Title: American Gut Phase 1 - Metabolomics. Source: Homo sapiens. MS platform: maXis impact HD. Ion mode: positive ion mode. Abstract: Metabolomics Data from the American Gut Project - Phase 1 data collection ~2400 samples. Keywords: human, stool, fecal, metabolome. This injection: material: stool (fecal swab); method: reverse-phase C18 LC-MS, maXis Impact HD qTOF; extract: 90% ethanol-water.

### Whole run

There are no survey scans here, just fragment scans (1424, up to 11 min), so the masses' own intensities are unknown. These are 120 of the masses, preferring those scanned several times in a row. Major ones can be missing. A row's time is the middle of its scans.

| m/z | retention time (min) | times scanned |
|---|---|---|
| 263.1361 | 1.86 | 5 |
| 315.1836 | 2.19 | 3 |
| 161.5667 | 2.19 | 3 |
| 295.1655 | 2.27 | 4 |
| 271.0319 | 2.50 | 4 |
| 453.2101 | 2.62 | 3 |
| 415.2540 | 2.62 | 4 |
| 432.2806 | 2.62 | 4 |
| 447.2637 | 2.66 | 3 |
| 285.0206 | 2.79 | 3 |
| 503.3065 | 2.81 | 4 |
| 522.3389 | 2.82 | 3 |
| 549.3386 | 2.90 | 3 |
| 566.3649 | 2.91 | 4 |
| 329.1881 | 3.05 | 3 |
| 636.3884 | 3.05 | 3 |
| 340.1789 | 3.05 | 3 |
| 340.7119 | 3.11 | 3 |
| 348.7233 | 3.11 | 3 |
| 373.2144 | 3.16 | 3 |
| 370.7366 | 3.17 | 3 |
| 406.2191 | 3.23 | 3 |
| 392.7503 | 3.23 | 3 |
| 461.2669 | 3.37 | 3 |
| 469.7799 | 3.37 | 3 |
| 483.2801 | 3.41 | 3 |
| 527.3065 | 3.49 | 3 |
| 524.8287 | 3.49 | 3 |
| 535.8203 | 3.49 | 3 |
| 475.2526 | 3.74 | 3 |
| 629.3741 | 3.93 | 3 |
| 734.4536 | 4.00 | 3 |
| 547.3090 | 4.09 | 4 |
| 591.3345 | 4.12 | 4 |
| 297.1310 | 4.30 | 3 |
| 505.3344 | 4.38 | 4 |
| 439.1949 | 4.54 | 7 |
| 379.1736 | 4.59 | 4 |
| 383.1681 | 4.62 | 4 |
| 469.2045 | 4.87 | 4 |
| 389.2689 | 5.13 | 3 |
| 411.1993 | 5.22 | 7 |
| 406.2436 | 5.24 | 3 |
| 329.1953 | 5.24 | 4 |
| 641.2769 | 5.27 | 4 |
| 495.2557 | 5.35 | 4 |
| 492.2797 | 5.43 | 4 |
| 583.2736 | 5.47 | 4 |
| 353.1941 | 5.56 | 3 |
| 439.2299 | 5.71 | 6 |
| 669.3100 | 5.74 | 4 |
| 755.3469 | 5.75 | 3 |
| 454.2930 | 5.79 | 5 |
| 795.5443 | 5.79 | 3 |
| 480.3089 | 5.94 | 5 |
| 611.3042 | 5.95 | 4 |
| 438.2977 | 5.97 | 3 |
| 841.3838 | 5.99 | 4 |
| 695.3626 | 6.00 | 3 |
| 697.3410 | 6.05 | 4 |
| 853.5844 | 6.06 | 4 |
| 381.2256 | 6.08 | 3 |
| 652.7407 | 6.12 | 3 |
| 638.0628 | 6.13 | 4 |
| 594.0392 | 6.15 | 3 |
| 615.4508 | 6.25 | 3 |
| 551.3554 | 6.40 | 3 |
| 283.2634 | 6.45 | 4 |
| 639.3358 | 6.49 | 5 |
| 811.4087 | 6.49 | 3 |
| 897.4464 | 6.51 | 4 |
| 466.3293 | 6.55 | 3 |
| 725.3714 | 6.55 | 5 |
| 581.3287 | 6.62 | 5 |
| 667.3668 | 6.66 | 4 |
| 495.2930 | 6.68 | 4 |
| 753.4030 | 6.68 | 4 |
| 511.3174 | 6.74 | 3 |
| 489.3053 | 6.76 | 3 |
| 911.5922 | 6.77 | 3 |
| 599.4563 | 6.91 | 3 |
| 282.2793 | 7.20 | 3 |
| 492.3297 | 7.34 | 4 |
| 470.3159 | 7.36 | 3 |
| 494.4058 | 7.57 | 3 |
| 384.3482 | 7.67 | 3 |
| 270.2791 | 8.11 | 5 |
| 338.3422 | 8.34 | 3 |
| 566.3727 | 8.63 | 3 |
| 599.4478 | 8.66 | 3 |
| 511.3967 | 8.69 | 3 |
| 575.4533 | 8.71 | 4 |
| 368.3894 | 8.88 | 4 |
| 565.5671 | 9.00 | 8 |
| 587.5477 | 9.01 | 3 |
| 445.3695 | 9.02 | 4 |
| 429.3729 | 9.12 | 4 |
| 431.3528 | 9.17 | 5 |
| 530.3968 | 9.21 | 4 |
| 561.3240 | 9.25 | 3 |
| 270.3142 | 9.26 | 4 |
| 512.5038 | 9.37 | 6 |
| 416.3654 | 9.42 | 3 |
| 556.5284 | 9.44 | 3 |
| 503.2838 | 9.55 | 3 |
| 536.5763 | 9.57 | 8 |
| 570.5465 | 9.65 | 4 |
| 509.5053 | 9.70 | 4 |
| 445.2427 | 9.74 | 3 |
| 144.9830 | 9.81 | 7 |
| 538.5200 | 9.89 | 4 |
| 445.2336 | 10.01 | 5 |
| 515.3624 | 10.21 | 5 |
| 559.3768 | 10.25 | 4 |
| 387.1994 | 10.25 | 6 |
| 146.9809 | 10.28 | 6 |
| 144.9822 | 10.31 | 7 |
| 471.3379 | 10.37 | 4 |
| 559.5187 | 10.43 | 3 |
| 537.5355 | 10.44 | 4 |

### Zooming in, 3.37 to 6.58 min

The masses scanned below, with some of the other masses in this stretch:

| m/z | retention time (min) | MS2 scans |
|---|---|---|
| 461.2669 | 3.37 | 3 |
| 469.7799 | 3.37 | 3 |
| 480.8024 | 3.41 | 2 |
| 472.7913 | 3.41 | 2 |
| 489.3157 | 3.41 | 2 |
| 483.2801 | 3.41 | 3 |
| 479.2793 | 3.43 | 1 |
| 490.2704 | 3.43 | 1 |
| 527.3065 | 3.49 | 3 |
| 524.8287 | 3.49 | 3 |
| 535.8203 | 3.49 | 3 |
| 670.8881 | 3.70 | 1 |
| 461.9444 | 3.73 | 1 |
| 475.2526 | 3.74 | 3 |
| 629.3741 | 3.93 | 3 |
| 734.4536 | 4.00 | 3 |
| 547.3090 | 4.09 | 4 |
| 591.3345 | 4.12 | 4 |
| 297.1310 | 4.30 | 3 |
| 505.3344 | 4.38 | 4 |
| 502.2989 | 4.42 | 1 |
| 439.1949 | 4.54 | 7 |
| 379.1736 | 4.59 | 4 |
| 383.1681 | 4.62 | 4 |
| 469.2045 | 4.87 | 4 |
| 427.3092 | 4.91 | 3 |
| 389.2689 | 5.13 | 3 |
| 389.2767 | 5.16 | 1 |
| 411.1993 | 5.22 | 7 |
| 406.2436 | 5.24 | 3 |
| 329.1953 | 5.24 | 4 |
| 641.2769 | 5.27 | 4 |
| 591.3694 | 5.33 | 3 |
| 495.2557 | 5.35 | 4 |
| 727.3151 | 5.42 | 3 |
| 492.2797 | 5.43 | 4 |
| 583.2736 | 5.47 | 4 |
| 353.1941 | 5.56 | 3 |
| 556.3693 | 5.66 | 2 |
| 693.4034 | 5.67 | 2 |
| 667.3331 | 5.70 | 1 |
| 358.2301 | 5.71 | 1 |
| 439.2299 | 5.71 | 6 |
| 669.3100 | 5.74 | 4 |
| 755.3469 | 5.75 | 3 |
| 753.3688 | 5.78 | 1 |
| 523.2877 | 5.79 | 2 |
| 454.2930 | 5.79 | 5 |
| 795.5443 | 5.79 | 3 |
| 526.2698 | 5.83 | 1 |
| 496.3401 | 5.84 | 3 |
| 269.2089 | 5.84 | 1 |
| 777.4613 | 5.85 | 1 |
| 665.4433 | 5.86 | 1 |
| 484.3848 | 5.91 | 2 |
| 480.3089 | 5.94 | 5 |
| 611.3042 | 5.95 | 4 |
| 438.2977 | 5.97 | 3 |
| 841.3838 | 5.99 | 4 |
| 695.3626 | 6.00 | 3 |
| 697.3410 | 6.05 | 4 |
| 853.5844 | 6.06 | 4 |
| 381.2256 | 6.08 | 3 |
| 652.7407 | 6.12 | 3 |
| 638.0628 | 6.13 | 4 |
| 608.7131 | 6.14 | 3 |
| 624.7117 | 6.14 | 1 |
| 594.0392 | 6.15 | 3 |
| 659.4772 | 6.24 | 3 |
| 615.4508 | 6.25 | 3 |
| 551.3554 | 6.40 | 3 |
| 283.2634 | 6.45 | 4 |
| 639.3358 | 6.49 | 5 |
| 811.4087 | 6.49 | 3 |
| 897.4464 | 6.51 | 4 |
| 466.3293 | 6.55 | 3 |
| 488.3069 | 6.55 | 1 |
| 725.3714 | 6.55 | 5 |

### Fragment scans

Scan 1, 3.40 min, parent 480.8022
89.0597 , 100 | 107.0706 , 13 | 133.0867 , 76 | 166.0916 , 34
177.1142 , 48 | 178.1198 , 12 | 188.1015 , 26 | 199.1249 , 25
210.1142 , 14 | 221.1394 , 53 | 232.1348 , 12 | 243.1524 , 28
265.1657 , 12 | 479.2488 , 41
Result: Small ions: 133.0867 C6H13O3+, 107.0706 C4H11O3+, 89.0597 C4H9O2+. Possible markers: 133.0867 (polyethylene glycol unit), 89.0597 (polyethylene glycol unit).

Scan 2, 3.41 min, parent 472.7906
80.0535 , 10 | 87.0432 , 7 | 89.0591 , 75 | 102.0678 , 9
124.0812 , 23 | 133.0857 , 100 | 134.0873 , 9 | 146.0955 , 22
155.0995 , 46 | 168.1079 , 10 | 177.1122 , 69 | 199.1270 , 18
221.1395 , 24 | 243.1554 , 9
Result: Small ions: 146.0955 C10H12N+, 89.0591 C4H9O2+, 87.0432 C4H7O2+. Possible markers: 89.0591 (polyethylene glycol unit).

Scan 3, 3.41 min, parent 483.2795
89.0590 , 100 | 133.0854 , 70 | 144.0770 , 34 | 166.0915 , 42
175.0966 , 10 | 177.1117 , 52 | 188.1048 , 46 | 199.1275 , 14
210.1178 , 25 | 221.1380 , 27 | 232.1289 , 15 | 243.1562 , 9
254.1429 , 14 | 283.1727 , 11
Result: Small ions: 89.0590 C4H9O2+. Possible markers: 89.0590 (polyethylene glycol unit).

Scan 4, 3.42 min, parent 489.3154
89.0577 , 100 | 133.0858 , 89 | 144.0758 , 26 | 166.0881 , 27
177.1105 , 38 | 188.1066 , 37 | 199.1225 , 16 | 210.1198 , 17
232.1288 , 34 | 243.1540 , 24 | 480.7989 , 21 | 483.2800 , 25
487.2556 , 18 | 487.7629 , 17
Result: Small ions: 144.0758 C5H10N3O2+, 133.0858 C6H13O3+. Possible markers: 133.0858 (polyethylene glycol unit).

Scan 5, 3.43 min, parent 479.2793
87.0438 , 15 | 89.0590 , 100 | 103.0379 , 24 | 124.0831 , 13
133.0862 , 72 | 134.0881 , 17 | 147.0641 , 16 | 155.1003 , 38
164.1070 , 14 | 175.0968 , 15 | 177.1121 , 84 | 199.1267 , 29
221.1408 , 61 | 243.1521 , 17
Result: Small ions: 164.1070 C10H14NO+, 133.0862 C6H13O3+, 103.0379 C4H7O3+, 89.0590 C4H9O2+, 87.0438 C4H7O2+. Possible markers: 133.0862 (polyethylene glycol unit), 89.0590 (polyethylene glycol unit).

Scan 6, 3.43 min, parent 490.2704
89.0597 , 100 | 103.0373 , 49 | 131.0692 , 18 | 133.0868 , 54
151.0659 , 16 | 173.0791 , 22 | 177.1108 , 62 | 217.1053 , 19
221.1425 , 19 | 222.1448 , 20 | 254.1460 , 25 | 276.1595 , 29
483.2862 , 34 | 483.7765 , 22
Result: Small ions: 89.0597 C4H9O2+. Possible markers: 89.0597 (polyethylene glycol unit).

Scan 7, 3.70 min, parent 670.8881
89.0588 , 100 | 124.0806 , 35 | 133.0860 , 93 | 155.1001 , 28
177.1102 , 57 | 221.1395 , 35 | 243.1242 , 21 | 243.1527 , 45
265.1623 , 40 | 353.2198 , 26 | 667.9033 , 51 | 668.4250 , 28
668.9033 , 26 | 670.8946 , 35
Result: Small ions: 133.0860 C6H13O3+, 89.0588 C4H9O2+. Possible markers: 133.0860 (polyethylene glycol unit), 89.0588 (polyethylene glycol unit).

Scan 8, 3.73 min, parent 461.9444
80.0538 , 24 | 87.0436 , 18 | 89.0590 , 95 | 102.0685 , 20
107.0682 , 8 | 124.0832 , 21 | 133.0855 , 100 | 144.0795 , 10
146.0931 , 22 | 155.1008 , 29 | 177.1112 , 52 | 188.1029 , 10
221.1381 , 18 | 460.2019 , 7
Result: Small ions: 89.0590 C4H9O2+, 87.0436 C4H7O2+. Possible markers: 89.0590 (polyethylene glycol unit).

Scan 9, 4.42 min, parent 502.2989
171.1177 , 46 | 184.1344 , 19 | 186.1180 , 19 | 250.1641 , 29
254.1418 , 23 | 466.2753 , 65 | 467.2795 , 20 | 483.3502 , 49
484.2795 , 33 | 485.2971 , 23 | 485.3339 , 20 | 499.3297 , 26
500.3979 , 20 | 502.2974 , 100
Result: Neutral losses: 2 H2O to 466.2753.

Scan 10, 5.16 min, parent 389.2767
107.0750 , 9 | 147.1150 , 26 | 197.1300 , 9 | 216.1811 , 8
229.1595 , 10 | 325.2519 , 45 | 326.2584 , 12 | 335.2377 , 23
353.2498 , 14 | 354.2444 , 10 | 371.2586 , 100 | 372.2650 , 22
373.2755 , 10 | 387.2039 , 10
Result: Unassigned.

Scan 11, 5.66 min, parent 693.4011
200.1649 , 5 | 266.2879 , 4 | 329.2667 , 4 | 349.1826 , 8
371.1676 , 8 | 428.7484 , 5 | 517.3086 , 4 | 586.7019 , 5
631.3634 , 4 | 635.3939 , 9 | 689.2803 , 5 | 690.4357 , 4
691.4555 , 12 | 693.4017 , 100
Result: Best ion formula, uncertain: C32H62NaO14+. This ion alone may not settle the call.

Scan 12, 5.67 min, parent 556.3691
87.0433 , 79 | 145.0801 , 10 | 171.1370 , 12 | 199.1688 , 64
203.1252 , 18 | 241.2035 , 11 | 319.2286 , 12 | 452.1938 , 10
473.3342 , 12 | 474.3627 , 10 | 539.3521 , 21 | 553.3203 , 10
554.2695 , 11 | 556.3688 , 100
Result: Tentatively CCCCCCCCCC(=O)OCCOCCOCCOCCOCCOCCOCCOCC(=O)O (C26H50O11, [M+NH4]+). Class: Carboxylic acids and derivatives. A better scan would help confirm this.
Possible structures for C26H50O11 [M+NH4]+ (probability): CCCCCCCCCC(=O)OCCOCCOCCOCCOCCOCCOCCOCC(=O)O (0.57); none of these (0.43)
Peak formulas, by exact mass: m/z 556.3688 precursor; m/z 199.1688 C12H23O2+; m/z 171.1370 C10H19O2+; m/z 87.0433 C4H7O2+

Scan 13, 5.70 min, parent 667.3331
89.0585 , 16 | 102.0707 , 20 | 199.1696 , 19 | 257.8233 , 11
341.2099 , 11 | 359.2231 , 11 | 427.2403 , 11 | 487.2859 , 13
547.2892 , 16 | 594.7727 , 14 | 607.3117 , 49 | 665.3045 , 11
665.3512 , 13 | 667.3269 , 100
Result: Best ion formula, uncertain: C32H52NaO13+. A better scan would help confirm this.

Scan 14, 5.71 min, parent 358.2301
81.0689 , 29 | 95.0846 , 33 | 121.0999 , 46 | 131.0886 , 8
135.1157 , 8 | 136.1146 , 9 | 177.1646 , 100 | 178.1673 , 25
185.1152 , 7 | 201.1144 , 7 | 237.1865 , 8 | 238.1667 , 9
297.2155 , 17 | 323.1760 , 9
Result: Small ions: 135.1157 C10H15+, 95.0846 C7H11+, 81.0689 C6H9+.

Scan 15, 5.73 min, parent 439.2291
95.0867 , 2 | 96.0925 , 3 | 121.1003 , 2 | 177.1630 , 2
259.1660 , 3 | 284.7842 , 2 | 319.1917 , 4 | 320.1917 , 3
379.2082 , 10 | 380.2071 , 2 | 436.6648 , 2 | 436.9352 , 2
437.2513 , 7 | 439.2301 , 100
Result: Best ion formula, uncertain: C21H36NaO8+. A better scan would help confirm this.

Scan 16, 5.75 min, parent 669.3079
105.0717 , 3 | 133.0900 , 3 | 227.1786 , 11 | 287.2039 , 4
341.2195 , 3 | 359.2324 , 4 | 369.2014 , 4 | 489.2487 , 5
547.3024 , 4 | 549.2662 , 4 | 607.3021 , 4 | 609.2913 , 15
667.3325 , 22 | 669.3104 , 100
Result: Best ion formula, uncertain: C31H50NaO14+. A better scan would help confirm this.

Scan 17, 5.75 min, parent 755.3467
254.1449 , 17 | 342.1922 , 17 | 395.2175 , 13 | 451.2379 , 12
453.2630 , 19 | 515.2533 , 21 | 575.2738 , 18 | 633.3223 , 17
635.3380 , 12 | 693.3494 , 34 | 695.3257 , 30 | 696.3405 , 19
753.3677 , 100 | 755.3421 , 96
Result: Best ion formula, uncertain: C35H56NaO16+. This ion alone may not settle the call.

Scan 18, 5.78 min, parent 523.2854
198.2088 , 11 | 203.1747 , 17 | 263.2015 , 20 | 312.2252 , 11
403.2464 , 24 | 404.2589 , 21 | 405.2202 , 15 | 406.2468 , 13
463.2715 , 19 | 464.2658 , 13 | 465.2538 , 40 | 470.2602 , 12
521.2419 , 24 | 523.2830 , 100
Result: Best ion formula, uncertain: C26H44NaO9+. A better scan would help confirm this.

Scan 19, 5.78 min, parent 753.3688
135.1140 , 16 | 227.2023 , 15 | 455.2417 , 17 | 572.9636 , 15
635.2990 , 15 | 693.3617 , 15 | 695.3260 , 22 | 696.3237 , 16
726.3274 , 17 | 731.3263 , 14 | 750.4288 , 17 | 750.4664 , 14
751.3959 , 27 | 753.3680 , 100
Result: Best ion formula, uncertain: C36H58NaO15+. A better scan would help confirm this.

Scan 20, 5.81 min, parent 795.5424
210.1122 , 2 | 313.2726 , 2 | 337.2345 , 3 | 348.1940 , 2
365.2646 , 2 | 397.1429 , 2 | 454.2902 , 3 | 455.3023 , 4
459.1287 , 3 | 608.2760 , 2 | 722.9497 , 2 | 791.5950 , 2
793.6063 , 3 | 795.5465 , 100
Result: Best ion formula, uncertain: C39H80NaO14+. This ion alone may not settle the call.

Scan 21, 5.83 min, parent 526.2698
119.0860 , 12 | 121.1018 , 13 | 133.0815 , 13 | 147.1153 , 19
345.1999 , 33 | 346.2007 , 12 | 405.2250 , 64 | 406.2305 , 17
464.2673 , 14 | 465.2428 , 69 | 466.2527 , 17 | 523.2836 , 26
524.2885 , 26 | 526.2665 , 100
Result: Small ions: 121.1018 C9H13+, 119.0860 C9H11+.

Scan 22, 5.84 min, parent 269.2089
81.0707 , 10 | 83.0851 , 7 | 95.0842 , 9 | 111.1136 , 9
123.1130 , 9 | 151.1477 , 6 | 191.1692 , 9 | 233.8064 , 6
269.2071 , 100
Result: Best ion formula, uncertain: C14H30NaO3+. A better scan would help confirm this.

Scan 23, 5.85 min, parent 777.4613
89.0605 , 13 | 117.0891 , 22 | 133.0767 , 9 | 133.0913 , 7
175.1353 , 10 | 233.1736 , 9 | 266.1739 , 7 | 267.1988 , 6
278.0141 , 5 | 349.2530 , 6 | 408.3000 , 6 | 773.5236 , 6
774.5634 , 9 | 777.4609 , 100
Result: Best ion formula, uncertain: C37H70NaO15+. This ion alone may not settle the call.

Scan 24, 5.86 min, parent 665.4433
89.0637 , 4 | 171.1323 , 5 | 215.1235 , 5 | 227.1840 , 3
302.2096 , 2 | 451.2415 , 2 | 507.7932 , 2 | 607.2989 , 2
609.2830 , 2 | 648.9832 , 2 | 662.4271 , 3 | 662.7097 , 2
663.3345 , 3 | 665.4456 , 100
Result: Best ion formula, uncertain: C32H66NaO12+. This ion alone may not settle the call.

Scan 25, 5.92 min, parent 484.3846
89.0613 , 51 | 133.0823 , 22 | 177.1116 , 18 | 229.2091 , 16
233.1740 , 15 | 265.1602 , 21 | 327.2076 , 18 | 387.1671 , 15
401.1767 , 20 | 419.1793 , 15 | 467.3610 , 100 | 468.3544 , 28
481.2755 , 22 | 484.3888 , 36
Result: Best ion formula, uncertain: C24H54NO8+. A better scan would help confirm this.

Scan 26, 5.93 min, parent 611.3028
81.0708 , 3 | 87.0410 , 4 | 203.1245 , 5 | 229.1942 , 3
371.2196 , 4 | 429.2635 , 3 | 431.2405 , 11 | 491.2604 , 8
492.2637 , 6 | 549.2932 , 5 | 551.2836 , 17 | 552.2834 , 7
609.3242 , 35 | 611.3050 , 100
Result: Best ion formula, uncertain: C29H48NaO12+. A better scan would help confirm this.

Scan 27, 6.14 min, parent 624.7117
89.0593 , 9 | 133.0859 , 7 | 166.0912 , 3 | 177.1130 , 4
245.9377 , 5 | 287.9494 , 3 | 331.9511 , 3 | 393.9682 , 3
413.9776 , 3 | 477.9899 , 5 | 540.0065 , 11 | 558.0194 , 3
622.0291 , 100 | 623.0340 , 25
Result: Small ions: 133.0859 C6H13O3+, 89.0593 C4H9O2+.

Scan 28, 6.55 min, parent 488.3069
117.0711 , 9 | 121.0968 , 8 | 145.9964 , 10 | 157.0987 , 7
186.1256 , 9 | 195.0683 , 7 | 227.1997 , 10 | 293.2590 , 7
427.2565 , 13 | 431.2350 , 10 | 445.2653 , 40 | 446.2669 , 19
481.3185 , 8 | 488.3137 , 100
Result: Small ions: 121.0968 C4H13N2O2+.

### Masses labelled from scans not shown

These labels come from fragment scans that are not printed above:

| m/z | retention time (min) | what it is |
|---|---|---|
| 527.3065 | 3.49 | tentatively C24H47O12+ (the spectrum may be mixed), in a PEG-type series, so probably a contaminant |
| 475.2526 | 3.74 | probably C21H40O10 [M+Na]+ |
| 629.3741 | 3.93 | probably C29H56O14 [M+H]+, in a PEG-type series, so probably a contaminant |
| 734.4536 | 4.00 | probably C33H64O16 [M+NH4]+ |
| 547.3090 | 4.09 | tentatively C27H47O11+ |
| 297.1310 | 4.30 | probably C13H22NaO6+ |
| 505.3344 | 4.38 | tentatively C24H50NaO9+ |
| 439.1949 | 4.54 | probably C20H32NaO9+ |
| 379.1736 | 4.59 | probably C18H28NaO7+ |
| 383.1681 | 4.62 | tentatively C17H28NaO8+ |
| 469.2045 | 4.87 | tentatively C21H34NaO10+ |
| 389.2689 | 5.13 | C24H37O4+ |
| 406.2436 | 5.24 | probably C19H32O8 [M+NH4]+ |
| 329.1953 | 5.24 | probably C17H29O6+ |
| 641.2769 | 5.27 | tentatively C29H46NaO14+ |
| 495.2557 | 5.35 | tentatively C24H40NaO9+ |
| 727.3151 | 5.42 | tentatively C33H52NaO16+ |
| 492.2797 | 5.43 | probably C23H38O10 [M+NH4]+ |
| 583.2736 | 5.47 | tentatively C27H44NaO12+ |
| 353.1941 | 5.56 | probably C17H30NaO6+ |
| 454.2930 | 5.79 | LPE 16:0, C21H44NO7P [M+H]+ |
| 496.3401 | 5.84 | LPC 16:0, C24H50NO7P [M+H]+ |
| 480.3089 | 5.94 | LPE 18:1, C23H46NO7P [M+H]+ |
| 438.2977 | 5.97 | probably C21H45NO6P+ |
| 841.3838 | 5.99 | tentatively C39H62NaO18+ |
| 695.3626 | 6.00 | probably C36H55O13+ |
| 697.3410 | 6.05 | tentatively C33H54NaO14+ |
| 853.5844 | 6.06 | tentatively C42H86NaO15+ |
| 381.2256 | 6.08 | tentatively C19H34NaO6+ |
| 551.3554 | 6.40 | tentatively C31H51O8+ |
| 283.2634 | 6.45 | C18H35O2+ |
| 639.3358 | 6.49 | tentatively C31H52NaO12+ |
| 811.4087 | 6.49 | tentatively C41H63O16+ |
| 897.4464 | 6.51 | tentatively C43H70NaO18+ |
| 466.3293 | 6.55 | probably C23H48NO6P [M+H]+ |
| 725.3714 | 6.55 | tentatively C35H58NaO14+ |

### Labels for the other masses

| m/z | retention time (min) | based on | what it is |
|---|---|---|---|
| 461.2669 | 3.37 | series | likely a PEG-type polymer or detergent, in a series with steps of C2H4O |
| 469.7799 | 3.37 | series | likely a PEG-type polymer or detergent, in a series with steps of C2H4O |
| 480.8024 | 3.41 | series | likely a PEG-type polymer or detergent, in a series with steps of C2H4O |
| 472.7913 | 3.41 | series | likely a PEG-type polymer or detergent, in a series with steps of C2H4O |
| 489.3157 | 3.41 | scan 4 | unknown |
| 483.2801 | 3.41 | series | likely a PEG-type polymer or detergent, in a series with steps of C2H4O |
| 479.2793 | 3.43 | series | likely a PEG-type polymer or detergent, in a series with steps of C2H4O |
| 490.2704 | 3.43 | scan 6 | unknown |
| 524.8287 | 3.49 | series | likely a PEG-type polymer or detergent, in a series with steps of C2H4O |
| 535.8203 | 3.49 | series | likely a PEG-type polymer or detergent, in a series with steps of C2H4O |
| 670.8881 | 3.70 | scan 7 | unknown |
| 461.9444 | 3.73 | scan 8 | unknown |
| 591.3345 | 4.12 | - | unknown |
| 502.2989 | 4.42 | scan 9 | unknown |
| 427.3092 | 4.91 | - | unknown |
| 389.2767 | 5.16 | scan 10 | unknown |
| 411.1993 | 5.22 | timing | probably [M+Na]+ of the molecule that gives 406.2436 (C19H32O8) |
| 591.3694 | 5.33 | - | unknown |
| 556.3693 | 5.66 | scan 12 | tentatively CCCCCCCCCC(=O)OCCOCCOCCOCCOCCOCCOCCOCC(=O)O, C26H50O11 [M+NH4]+, usually a lab contaminant |
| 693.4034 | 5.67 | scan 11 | tentatively C32H62NaO14+, in a PEG-type series, so probably a contaminant |
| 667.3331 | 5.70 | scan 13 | tentatively C32H52NaO13+ |
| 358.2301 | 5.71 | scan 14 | unknown |
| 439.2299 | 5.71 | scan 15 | tentatively C21H36NaO8+ |
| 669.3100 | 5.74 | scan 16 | tentatively C31H50NaO14+ |
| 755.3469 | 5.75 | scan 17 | tentatively C35H56NaO16+ |
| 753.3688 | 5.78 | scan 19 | tentatively C36H58NaO15+ |
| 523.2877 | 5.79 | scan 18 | tentatively C26H44NaO9+ |
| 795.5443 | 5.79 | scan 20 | tentatively C39H80NaO14+ |
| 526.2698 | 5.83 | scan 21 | unknown |
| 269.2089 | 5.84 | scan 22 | tentatively C14H30NaO3+ |
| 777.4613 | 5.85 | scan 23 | tentatively C37H70NaO15+ |
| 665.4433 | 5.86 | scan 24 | tentatively C32H66NaO12+ |
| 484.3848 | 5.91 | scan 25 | tentatively C24H54NO8+ |
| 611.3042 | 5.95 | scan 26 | tentatively C29H48NaO12+ |
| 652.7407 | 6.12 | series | likely a PEG-type polymer or detergent, in a series with steps of C2H4O |
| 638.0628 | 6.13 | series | likely a PEG-type polymer or detergent, in a series with steps of C2H4O |
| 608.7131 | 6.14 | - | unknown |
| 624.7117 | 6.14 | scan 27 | unknown |
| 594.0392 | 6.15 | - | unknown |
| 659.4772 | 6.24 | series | likely a PEG-type polymer or detergent, in a series with steps of C2H4O |
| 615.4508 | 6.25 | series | likely a PEG-type polymer or detergent, in a series with steps of C2H4O |
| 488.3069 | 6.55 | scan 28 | unknown |

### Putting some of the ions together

- At 5.24 min, 2 masses probably come from one molecule, C19H32O8: 406.2436 [M+NH4]+ and 411.1993 [M+Na]+.